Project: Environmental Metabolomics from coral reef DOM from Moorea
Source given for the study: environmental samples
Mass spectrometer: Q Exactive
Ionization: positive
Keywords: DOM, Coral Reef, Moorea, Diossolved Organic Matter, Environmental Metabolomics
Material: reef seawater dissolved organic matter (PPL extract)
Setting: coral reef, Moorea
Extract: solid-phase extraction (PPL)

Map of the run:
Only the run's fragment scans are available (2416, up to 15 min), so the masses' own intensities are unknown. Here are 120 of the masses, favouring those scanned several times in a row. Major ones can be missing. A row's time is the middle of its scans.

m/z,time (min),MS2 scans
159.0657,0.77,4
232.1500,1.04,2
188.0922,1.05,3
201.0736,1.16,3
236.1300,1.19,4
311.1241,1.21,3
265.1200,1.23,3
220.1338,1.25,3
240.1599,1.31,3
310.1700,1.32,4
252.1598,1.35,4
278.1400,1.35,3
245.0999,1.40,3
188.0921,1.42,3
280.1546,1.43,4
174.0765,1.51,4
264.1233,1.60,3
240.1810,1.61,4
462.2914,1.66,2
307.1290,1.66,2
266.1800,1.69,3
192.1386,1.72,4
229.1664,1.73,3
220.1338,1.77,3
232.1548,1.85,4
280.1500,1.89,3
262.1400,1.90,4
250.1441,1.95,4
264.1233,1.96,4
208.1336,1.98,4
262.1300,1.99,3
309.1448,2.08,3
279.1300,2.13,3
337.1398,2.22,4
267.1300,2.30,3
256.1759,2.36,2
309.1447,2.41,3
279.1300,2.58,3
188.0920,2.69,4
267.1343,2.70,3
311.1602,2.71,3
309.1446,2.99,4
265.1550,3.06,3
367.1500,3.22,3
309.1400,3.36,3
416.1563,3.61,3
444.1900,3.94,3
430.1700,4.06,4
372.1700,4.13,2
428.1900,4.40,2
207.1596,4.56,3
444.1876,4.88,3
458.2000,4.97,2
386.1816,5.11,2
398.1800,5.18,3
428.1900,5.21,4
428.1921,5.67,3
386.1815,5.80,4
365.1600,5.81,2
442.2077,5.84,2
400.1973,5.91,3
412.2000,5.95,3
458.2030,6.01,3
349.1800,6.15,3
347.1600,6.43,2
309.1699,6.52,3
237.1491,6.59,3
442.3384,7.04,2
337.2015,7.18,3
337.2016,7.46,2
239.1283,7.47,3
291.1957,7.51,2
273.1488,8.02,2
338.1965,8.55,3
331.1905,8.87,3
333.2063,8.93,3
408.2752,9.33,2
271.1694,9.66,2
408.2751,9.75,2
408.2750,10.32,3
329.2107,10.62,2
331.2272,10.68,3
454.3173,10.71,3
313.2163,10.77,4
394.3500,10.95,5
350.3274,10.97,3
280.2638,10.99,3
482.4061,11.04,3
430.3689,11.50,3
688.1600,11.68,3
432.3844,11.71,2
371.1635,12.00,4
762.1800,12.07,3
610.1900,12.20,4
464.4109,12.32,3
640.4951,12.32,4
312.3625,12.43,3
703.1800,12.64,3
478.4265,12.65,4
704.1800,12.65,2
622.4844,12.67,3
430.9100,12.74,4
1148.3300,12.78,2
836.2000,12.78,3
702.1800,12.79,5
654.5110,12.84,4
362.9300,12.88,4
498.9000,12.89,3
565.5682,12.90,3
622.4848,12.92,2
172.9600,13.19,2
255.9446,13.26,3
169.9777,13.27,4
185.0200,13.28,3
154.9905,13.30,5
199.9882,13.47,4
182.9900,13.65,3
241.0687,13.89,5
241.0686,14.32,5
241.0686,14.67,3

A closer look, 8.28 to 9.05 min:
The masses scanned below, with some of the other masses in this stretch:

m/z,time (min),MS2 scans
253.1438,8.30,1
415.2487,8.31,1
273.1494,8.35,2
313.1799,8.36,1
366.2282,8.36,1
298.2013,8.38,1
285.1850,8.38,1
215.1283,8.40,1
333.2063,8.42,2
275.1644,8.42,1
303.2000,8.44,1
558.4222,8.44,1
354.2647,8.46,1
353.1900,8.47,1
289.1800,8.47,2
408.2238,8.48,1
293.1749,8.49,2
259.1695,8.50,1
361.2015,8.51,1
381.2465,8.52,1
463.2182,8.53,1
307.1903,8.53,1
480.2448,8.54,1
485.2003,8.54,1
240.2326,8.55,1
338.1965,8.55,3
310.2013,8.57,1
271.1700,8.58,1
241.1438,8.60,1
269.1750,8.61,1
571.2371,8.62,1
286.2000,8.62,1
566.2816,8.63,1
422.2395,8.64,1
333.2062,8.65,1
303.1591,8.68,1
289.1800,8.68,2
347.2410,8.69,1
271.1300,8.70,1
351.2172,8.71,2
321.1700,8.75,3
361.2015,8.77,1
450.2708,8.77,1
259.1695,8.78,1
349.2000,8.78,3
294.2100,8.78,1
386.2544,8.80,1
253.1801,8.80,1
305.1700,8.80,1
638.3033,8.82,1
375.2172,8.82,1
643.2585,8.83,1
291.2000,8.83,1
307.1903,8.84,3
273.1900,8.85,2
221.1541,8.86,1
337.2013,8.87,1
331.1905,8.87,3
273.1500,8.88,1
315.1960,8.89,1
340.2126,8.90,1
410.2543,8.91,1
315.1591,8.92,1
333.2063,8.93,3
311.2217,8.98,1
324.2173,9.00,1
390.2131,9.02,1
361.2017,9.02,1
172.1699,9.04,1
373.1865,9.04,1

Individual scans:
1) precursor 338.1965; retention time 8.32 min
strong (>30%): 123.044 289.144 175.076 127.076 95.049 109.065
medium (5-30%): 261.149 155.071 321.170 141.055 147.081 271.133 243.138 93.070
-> The ion is C18H28NO5+. Estimated probability 1.00.
Peaks: 321.170 C18H25O5+ (loss of NH3); 289.144 C17H21O4+; 271.133 C17H19O3+; 261.149 C16H21O3+ (loss of C2H7NO2); 243.138 C16H19O2+; 175.076 C11H11O2+; 155.071 C8H11O3+; 147.081 C10H11O+; 141.055 C7H9O3+; 127.076 C7H11O2+; 123.044 C7H7O2+; 109.065 C7H9O+; 95.049 C6H7O+; 93.070 C7H9+

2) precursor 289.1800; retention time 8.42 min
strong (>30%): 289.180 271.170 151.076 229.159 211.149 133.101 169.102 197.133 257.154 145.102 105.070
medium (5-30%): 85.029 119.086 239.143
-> The ion is C18H25O3+. Estimated probability 1.00.
Peaks: 289.180 C18H25O3+ (precursor); 271.170 C18H23O2+ (loss of H2O); 257.154 C17H21O2+ (loss of CH4O); 239.143 C17H19O+; 229.159 C16H21O+ (loss of C2H4O2); 211.149 C16H19+ (loss of C2H6O3); 197.133 C15H17+ (loss of C3H8O3); 169.102 C13H13+; 151.076 C9H11O2+; 145.102 C11H13+; 133.101 C10H13+; 119.086 C9H11+; 105.070 C8H9+; 85.029 C4H5O2+

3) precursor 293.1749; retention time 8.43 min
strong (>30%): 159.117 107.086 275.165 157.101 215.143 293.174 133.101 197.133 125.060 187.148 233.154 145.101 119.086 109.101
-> The ion is C17H25O4+. Estimated probability 1.00.
Peaks: 293.174 C17H25O4+ (precursor); 275.165 C17H23O3+ (loss of H2O); 233.154 C15H21O2+ (loss of C2H4O2); 215.143 C15H19O+ (loss of C2H6O3); 197.133 C15H17+; 187.148 C14H19+; 159.117 C12H15+; 157.101 C12H13+; 145.101 C11H13+; 133.101 C10H13+; 125.060 C7H9O2+; 119.086 C9H11+; 109.101 C8H13+; 107.086 C8H11+

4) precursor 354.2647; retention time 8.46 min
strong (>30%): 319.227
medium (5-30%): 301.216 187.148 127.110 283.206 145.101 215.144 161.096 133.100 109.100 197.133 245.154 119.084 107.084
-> C20H36NO4+; most likely C20H32O4 as [M+NH4]+. No structure assigned. Estimated probability 0.97.
Peaks: 319.227 C20H31O3+ (loss of H2O + NH3); 301.216 C20H29O2+ (loss of 2 H2O + NH3); 283.206 C20H27O+; 187.148 C14H19+; 161.096 C11H13O+; 145.101 C11H13+

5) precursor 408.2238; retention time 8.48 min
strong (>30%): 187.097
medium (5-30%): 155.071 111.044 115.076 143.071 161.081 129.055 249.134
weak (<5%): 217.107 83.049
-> C18H34NO9+; most likely C18H30O9 as [M+NH4]+. No structure assigned. Estimated probability 0.99. Likely class: Carboxylic acids and derivatives.
Chance of each structure for C18H30O9 [M+NH4]+: COC(=O)CCCCC(=O)OCCOCCOC(=O)CCCCC(=O)OC (in silico) (0.16); CCCC(C(=O)OC)C(=O)OCCOCCOC(=O)C(CCC)C(=O)OC (0.05); COC(=O)C(C(=O)OCCOCCOC(=O)C(C(=O)OC)C(C)C)C(C)C (0.05); not listed (0.74)
Peaks: 249.134 C11H21O6+; 217.107 C10H17O5+; 187.097 C9H15O4+; 161.081 C7H13O4+; 155.071 C8H11O3+; 143.071 C7H11O3+; 129.055 C6H9O3+; 115.076 C6H11O2+; 111.044 C6H7O2+; 83.049 C5H7O+

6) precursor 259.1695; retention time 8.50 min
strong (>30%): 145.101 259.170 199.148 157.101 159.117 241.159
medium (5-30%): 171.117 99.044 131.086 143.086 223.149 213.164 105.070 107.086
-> The ion is C17H23O2+. Estimated probability 1.00.
Peaks: 259.170 C17H23O2+ (precursor); 241.159 C17H21O+ (loss of H2O); 223.149 C17H19+ (loss of 2 H2O); 213.164 C16H21+ (loss of CH2O2); 199.148 C15H19+ (loss of C2H4O2); 171.117 C13H15+ (loss of C4H8O2); 159.117 C12H15+; 157.101 C12H13+; 145.101 C11H13+; 143.086 C11H11+; 131.086 C10H11+; 107.086 C8H11+; 105.070 C8H9+; 99.044 C5H7O2+

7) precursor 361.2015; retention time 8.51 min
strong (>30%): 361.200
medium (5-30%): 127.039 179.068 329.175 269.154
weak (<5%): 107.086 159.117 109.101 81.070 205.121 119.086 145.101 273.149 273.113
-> The ion is C21H29O5+. Estimated probability 1.00.
Peaks: 361.200 C21H29O5+ (precursor); 329.175 C20H25O4+ (loss of CH4O); 273.149 C17H21O3+ (loss of C4H8O2); 273.113 C16H17O4+ (loss of C5H12O); 269.154 C18H21O2+ (loss of C3H8O3); 159.117 C12H15+; 145.101 C11H13+; 127.039 C6H7O3+; 119.086 C9H11+; 109.101 C8H13+; 107.086 C8H11+; 81.070 C6H9+

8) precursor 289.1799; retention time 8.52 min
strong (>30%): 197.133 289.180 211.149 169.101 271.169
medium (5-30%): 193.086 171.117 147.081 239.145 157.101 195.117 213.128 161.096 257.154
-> The ion is C18H25O3+. Estimated probability 1.00.
Peaks: 289.180 C18H25O3+ (precursor); 271.169 C18H23O2+ (loss of H2O); 257.154 C17H21O2+ (loss of CH4O); 213.128 C15H17O+ (loss of C3H8O2); 211.149 C16H19+ (loss of C2H6O3); 197.133 C15H17+ (loss of C3H8O3); 195.117 C15H15+; 193.086 C11H13O3+ (loss of C7H12); 171.117 C13H15+; 169.101 C13H13+; 161.096 C11H13O+; 157.101 C12H13+; 147.081 C10H11O+

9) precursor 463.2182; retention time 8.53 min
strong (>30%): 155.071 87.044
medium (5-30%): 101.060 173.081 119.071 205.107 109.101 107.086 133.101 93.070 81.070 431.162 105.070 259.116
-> C21H35O11+; most likely C21H34O11 as [M+H]+. No structure assigned. Estimated probability 0.92. Likely class: Carboxylic acids and derivatives.
Peaks: 205.107 C9H17O5+; 173.081 C8H13O4+; 155.071 C8H11O3+; 133.101 C10H13+; 119.071 C5H11O3+; 109.101 C8H13+; 107.086 C8H11+; 105.070 C8H9+; 101.060 C5H9O2+; 93.070 C7H9+; 87.044 C4H7O2+; 81.070 C6H9+

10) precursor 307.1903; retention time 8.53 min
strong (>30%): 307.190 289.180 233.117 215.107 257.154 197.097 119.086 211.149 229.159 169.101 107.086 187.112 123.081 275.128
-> The ion is C18H27O4+. Estimated probability 1.00.
Peaks: 307.190 C18H27O4+ (precursor); 289.180 C18H25O3+ (loss of H2O); 257.154 C17H21O2+; 233.117 C14H17O3+ (loss of C4H10O); 229.159 C16H21O+ (loss of C2H6O3); 211.149 C16H19+; 187.112 C13H15O+; 123.081 C8H11O+; 119.086 C9H11+; 107.086 C8H11+

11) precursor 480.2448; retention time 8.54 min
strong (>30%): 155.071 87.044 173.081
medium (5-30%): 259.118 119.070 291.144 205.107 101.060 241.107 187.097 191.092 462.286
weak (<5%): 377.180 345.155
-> Appears at about the same time as scan 9, and together they fit one molecule, C21H34O11, as [M+H]+ there and [M+NH4]+ here. So this ion is probably C21H38NO11+.
Chance of each structure for C21H34O11 [M+NH4]+: COC(=O)CC(C)OC(=O)CC(C)OC(=O)CC(C)OC(=O)CC(C)OC(=O)CC(C)O (in silico) (0.18); not listed (0.82)
Peaks: 291.144 C13H23O7+; 259.118 C12H19O6+; 241.107 C12H17O5+; 205.107 C9H17O5+; 191.092 C8H15O5+; 187.097 C9H15O4+; 173.081 C8H13O4+; 155.071 C8H11O3+; 119.070 C5H11O3+; 101.060 C5H9O2+; 87.044 C4H7O2+

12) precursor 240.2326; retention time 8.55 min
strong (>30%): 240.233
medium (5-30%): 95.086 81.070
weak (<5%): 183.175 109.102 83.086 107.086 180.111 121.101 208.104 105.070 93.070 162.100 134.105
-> The ion is C15H30NO+. Estimated probability 1.00.
Peaks: 240.233 C15H30NO+ (precursor); 183.175 C12H23O+ (loss of C3H7N); 121.101 C9H13+; 109.102 C8H13+; 107.086 C8H11+; 105.070 C8H9+; 95.086 C7H11+; 93.070 C7H9+; 83.086 C6H11+; 81.070 C6H9+

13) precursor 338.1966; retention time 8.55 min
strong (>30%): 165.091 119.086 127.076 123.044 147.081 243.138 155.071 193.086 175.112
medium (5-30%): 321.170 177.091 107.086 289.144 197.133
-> The ion is C18H28NO5+. Estimated probability 1.00.
Peaks: 321.170 C18H25O5+ (loss of NH3); 289.144 C17H21O4+; 243.138 C16H19O2+; 197.133 C15H17+; 193.086 C11H13O3+; 177.091 C11H13O2+; 175.112 C12H15O+; 165.091 C10H13O2+; 155.071 C8H11O3+; 147.081 C10H11O+; 127.076 C7H11O2+; 123.044 C7H7O2+; 119.086 C9H11+; 107.086 C8H11+

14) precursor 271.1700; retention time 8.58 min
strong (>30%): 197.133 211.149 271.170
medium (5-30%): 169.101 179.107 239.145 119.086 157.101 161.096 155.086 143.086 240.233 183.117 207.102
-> The ion is C18H23O2+. Estimated probability 1.00.
Peaks: 271.170 C18H23O2+ (precursor); 211.149 C16H19+ (loss of C2H4O2); 197.133 C15H17+ (loss of C3H6O2); 183.117 C14H15+ (loss of C4H8O2); 179.107 C11H15O2+ (loss of C7H8); 169.101 C13H13+; 161.096 C11H13O+; 157.101 C12H13+; 155.086 C12H11+; 143.086 C11H11+; 119.086 C9H11+

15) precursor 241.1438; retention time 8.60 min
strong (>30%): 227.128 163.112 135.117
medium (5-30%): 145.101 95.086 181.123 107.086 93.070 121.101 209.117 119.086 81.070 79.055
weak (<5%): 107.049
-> C13H21O4+; most likely C13H20O4 as [M+H]+. No structure assigned. Estimated probability 0.99.
Peaks: 227.128 C12H19O4+ (loss of CH2); 209.117 C12H17O3+ (loss of CH4O); 181.123 C11H17O2+ (loss of C2H4O2); 163.112 C11H15O+ (loss of C2H6O3); 145.101 C11H13+; 135.117 C10H15+; 121.101 C9H13+; 119.086 C9H11+; 107.086 C8H11+; 107.049 C7H7O+; 95.086 C7H11+; 93.070 C7H9+; 81.070 C6H9+; 79.055 C6H7+

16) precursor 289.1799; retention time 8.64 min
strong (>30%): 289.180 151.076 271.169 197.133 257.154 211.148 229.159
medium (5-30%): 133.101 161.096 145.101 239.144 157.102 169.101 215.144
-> The ion is C18H25O3+. Estimated probability 0.99.
Peaks: 289.180 C18H25O3+ (precursor); 271.169 C18H23O2+ (loss of H2O); 257.154 C17H21O2+ (loss of CH4O); 239.144 C17H19O+; 229.159 C16H21O+ (loss of C2H4O2); 215.144 C15H19O+ (loss of C3H6O2); 211.148 C16H19+ (loss of C2H6O3); 197.133 C15H17+ (loss of C3H8O3); 169.101 C13H13+; 161.096 C11H13O+; 157.102 C12H13+; 151.076 C9H11O2+; 145.101 C11H13+; 133.101 C10H13+

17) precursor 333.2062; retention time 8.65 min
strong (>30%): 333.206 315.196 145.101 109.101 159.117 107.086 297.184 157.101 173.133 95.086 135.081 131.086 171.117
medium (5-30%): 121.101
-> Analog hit: 7-hydroxy-10-(hydroxymethyl)-4,8,11,15-tetramethylbicyclo[11.2.0]pentadeca-4,8,14-trien-6-one | CC1=CC(=O)C(O)C(C)=CC(CO)C(C)CC2C=C(C)C2CC1 | [M+H-H2O]+ | delta +31.9898 | +O2. Ion formula C20H29O4+. Treat the relationship as a lead only.
Peaks: 333.206 C20H29O4+ (precursor); 315.196 C20H27O3+ (loss of H2O); 297.184 C20H25O2+ (loss of 2 H2O); 173.133 C13H17+; 171.117 C13H15+; 159.117 C12H15+; 157.101 C12H13+; 145.101 C11H13+; 135.081 C9H11O+; 131.086 C10H11+; 121.101 C9H13+; 109.101 C8H13+; 107.086 C8H11+; 95.086 C7H11+

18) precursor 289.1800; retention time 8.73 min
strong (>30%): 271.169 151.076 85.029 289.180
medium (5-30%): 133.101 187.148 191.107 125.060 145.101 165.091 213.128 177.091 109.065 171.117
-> The ion is C18H25O3+. Estimated probability 1.00.
Peaks: 289.180 C18H25O3+ (precursor); 271.169 C18H23O2+ (loss of H2O); 213.128 C15H17O+ (loss of C3H8O2); 191.107 C12H15O2+ (loss of C6H10O); 187.148 C14H19+; 177.091 C11H13O2+; 171.117 C13H15+; 165.091 C10H13O2+; 151.076 C9H11O2+; 145.101 C11H13+; 133.101 C10H13+; 125.060 C7H9O2+; 109.065 C7H9O+; 85.029 C4H5O2+

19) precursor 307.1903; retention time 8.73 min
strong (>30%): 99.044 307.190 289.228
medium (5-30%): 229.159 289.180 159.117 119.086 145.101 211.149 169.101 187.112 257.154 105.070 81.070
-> The ion is C18H27O4+. This ion alone may not settle the call. Estimated probability 0.97.
Peaks: 307.190 C18H27O4+ (precursor); 289.180 C18H25O3+ (loss of H2O); 257.154 C17H21O2+; 229.159 C16H21O+ (loss of C2H6O3); 211.149 C16H19+; 187.112 C13H15O+; 159.117 C12H15+; 145.101 C11H13+; 119.086 C9H11+; 105.070 C8H9+; 99.044 C5H7O2+; 81.070 C6H9+

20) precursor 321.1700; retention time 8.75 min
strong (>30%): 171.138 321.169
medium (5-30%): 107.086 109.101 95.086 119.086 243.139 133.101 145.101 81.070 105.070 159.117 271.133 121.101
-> C18H25O5+; most likely C18H24O5 as [M+H]+. No structure assigned. Estimated probability 0.71.
Peaks: 321.169 C18H25O5+ (precursor); 271.133 C17H19O3+; 243.139 C16H19O2+ (loss of C2H6O3); 171.138 C10H19O2+; 159.117 C12H15+; 145.101 C11H13+; 133.101 C10H13+; 121.101 C9H13+; 119.086 C9H11+; 109.101 C8H13+; 107.086 C8H11+; 105.070 C8H9+; 95.086 C7H11+; 81.070 C6H9+

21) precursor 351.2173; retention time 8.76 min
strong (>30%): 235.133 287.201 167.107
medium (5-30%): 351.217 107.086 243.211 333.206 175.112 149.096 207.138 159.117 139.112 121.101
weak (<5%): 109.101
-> The ion is C20H31O5+. Estimated probability 1.00.
Peaks: 351.217 C20H31O5+ (precursor); 333.206 C20H29O4+ (loss of H2O); 287.201 C19H27O2+ (loss of CH2O2 + H2O); 243.211 C18H27+; 235.133 C14H19O3+; 207.138 C13H19O2+; 175.112 C12H15O+; 167.107 C10H15O2+; 159.117 C12H15+; 149.096 C10H13O+; 139.112 C9H15O+; 121.101 C9H13+; 109.101 C8H13+; 107.086 C8H11+

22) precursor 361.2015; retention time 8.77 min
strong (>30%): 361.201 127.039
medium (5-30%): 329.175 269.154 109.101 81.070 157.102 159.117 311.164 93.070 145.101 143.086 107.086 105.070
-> The ion is C21H29O5+. Estimated probability 1.00.
Peaks: 361.201 C21H29O5+ (precursor); 329.175 C20H25O4+ (loss of CH4O); 311.164 C20H23O3+; 269.154 C18H21O2+ (loss of C3H8O3); 159.117 C12H15+; 157.102 C12H13+; 145.101 C11H13+; 143.086 C11H11+; 127.039 C6H7O3+; 109.101 C8H13+; 107.086 C8H11+; 105.070 C8H9+; 93.070 C7H9+; 81.070 C6H9+

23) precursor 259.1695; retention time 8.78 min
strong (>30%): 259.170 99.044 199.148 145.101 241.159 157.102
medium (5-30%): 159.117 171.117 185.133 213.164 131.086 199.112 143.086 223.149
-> The ion is C17H23O2+. Estimated probability 1.00.
Peaks: 259.170 C17H23O2+ (precursor); 241.159 C17H21O+ (loss of H2O); 223.149 C17H19+ (loss of 2 H2O); 213.164 C16H21+ (loss of CH2O2); 199.148 C15H19+ (loss of C2H4O2); 199.112 C14H15O+ (loss of C3H8O); 185.133 C14H17+ (loss of C3H6O2); 171.117 C13H15+ (loss of C4H8O2); 159.117 C12H15+; 157.102 C12H13+; 145.101 C11H13+; 143.086 C11H11+; 131.086 C10H11+; 99.044 C5H7O2+

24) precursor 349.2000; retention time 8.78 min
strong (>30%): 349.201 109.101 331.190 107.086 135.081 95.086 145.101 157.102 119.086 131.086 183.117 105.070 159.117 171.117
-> Best ion formula, uncertain: C20H29O5+. Estimated probability 0.59.
Peaks: 349.201 C20H29O5+ (precursor); 331.190 C20H27O4+ (loss of H2O); 183.117 C14H15+; 171.117 C13H15+; 159.117 C12H15+; 157.102 C12H13+; 145.101 C11H13+; 135.081 C9H11O+; 131.086 C10H11+; 119.086 C9H11+; 109.101 C8H13+; 107.086 C8H11+; 105.070 C8H9+; 95.086 C7H11+

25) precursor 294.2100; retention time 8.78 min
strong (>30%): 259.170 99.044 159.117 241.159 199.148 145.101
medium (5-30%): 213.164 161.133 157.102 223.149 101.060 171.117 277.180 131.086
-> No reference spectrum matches. No formula scored well.

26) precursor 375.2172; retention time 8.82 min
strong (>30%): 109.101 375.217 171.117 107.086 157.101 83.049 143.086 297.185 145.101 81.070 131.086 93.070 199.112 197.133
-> C22H31O5+; most likely C22H30O5 as [M+H]+. No structure assigned. Estimated probability 0.84.
Peaks: 375.217 C22H31O5+ (precursor); 297.185 C20H25O2+ (loss of C2H6O3); 199.112 C14H15O+; 197.133 C15H17+; 171.117 C13H15+; 157.101 C12H13+; 145.101 C11H13+; 143.086 C11H11+; 131.086 C10H11+; 109.101 C8H13+; 107.086 C8H11+; 93.070 C7H9+; 83.049 C5H7O+; 81.070 C6H9+

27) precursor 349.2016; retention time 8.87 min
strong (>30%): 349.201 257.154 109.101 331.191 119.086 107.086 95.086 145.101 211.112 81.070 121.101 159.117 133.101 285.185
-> The ion is C20H29O5+. Estimated probability 1.00.
Peaks: 349.201 C20H29O5+ (precursor); 331.191 C20H27O4+ (loss of H2O); 285.185 C19H25O2+ (loss of CH2O2 + H2O); 257.154 C17H21O2+ (loss of C3H8O3); 159.117 C12H15+; 145.101 C11H13+; 133.101 C10H13+; 121.101 C9H13+; 119.086 C9H11+; 109.101 C8H13+; 107.086 C8H11+; 95.086 C7H11+; 81.070 C6H9+

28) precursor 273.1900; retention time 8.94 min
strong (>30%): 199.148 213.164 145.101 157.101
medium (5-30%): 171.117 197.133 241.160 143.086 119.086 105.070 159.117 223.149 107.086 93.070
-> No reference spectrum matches. No formula scored well.

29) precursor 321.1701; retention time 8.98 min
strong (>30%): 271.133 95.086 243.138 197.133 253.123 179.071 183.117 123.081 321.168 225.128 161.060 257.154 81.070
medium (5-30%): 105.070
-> The ion is C18H25O5+. Estimated probability 1.00.
Peaks: 321.168 C18H25O5+ (precursor); 271.133 C17H19O3+; 257.154 C17H21O2+ (loss of CH2O2 + H2O); 253.123 C17H17O2+; 243.138 C16H19O2+ (loss of C2H6O3); 225.128 C16H17O+; 197.133 C15H17+; 183.117 C14H15+; 179.071 C10H11O3+; 161.060 C10H9O2+; 123.081 C8H11O+; 105.070 C8H9+; 95.086 C7H11+; 81.070 C6H9+

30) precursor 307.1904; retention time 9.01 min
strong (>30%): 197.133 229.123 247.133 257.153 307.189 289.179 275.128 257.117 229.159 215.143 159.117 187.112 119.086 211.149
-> The ion is C18H27O4+. Estimated probability 1.00.
Peaks: 307.189 C18H27O4+ (precursor); 289.179 C18H25O3+ (loss of H2O); 257.153 C17H21O2+; 247.133 C15H19O3+ (loss of C3H8O); 229.159 C16H21O+ (loss of C2H6O3); 229.123 C15H17O2+; 215.143 C15H19O+ (loss of C3H8O3); 211.149 C16H19+; 197.133 C15H17+; 187.112 C13H15O+; 159.117 C12H15+; 119.086 C9H11+

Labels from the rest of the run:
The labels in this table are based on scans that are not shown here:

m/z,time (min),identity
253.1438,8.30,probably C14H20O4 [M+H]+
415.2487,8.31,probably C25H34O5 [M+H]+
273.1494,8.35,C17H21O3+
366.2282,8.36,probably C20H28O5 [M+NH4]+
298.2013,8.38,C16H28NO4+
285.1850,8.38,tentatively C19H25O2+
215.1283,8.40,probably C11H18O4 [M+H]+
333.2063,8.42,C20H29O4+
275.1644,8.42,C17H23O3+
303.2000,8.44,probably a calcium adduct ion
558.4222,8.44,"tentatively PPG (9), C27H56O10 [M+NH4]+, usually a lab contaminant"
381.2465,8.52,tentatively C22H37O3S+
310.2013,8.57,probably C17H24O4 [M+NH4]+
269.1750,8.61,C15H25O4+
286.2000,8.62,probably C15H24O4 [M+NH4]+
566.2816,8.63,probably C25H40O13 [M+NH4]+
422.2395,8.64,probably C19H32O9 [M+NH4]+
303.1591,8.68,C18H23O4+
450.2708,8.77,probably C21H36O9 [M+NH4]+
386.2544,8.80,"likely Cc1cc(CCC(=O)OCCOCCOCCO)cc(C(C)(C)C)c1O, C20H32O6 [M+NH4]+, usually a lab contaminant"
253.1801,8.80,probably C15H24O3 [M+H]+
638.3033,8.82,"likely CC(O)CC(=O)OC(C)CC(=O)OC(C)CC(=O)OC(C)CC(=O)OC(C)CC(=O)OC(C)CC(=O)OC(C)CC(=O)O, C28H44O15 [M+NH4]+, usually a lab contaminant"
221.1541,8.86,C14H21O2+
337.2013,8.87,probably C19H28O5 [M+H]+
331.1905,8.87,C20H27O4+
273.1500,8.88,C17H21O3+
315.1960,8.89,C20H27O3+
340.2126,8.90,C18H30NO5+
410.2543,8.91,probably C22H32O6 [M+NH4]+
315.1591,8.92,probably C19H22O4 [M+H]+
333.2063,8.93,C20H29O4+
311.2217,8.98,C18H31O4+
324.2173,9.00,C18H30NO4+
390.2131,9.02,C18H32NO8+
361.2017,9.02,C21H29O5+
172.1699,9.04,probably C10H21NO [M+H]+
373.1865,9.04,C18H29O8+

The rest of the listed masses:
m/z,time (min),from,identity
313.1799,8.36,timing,probably [M+H-2H2O]+ of the molecule that gives 366.2282 (C20H28O5)
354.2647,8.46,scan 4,probably C20H32O4 [M+NH4]+
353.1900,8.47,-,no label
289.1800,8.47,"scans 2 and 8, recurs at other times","C18H25O3+ (perhaps background, or a peak's tail)"
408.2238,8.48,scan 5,probably C18H30O9 [M+NH4]+
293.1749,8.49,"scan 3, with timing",probably [M+H]+ of the molecule that gives 310.2013 (C17H24O4)
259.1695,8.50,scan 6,C17H23O2+
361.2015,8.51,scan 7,C21H29O5+
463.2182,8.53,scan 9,probably C21H34O11 [M+H]+
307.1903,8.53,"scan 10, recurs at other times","C18H27O4+ (perhaps background, or a peak's tail)"
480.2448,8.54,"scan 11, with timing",probably [M+NH4]+ of the molecule that gives 463.2182 (C21H34O11)
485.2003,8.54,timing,probably [M+Na]+ of the molecule that gives 463.2182 (C21H34O11)
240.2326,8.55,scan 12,C15H30NO+
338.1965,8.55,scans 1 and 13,C18H28NO5+
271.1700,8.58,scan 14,C18H23O2+
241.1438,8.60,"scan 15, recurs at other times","probably C13H20O4 [M+H]+ (perhaps background, or a peak's tail)"
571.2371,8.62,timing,probably [M+Na]+ of the molecule that gives 566.2816 (C25H40O13)
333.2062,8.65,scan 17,C20H29O4+
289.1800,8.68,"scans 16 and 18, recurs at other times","C18H25O3+ (perhaps background, or a peak's tail)"
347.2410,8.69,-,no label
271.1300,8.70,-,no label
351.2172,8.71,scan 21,C20H31O5+
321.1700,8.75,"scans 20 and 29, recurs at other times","probably C18H24O5 [M+H]+ (perhaps background, or a peak's tail)"
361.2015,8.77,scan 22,C21H29O5+
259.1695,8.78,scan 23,C17H23O2+
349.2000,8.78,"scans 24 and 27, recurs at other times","tentatively C20H29O5+ (perhaps background, or a peak's tail)"
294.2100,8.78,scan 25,no label
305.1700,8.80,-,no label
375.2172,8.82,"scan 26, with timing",probably [M+H-H2O]+ of the molecule that gives 410.2543 (C22H32O6)
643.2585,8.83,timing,"probably [M+Na]+ of the molecule that gives 638.3033 (C28H44O15), usually a lab contaminant"
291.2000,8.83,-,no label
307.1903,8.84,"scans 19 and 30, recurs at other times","probably C18H27O4+ (perhaps background, or a peak's tail)"
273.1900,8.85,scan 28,no label

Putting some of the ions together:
- At 8.36 min, 2 masses probably come from one molecule, C20H28O5: 366.2282 [M+NH4]+ and 313.1799 [M+H-2H2O]+.
- At 8.53 min, 3 masses probably come from one molecule, C21H34O11: 463.2182 [M+H]+, 485.2003 [M+Na]+ and 480.2448 [M+NH4]+.
- At 8.57 min, 2 masses probably come from one molecule, C17H24O4: 310.2013 [M+NH4]+ and 293.1749 [M+H]+.
- At 8.63 min, 2 masses probably come from one molecule, C25H40O13: 566.2816 [M+NH4]+ and 571.2371 [M+Na]+.
- At 8.82 min, 2 masses probably come from one molecule, likely CC(O)CC(=O)OC(C)CC(=O)OC(C)CC(=O)OC(C)CC(=O)OC(C)CC(=O)OC(C)CC(=O)OC(C)CC(=O)O (C28H44O15), usually a lab contaminant: 638.3033 [M+NH4]+ and 643.2585 [M+Na]+.
- At 8.91 min, 2 masses probably come from one molecule, C22H32O6: 410.2543 [M+NH4]+ and 375.2172 [M+H-H2O]+.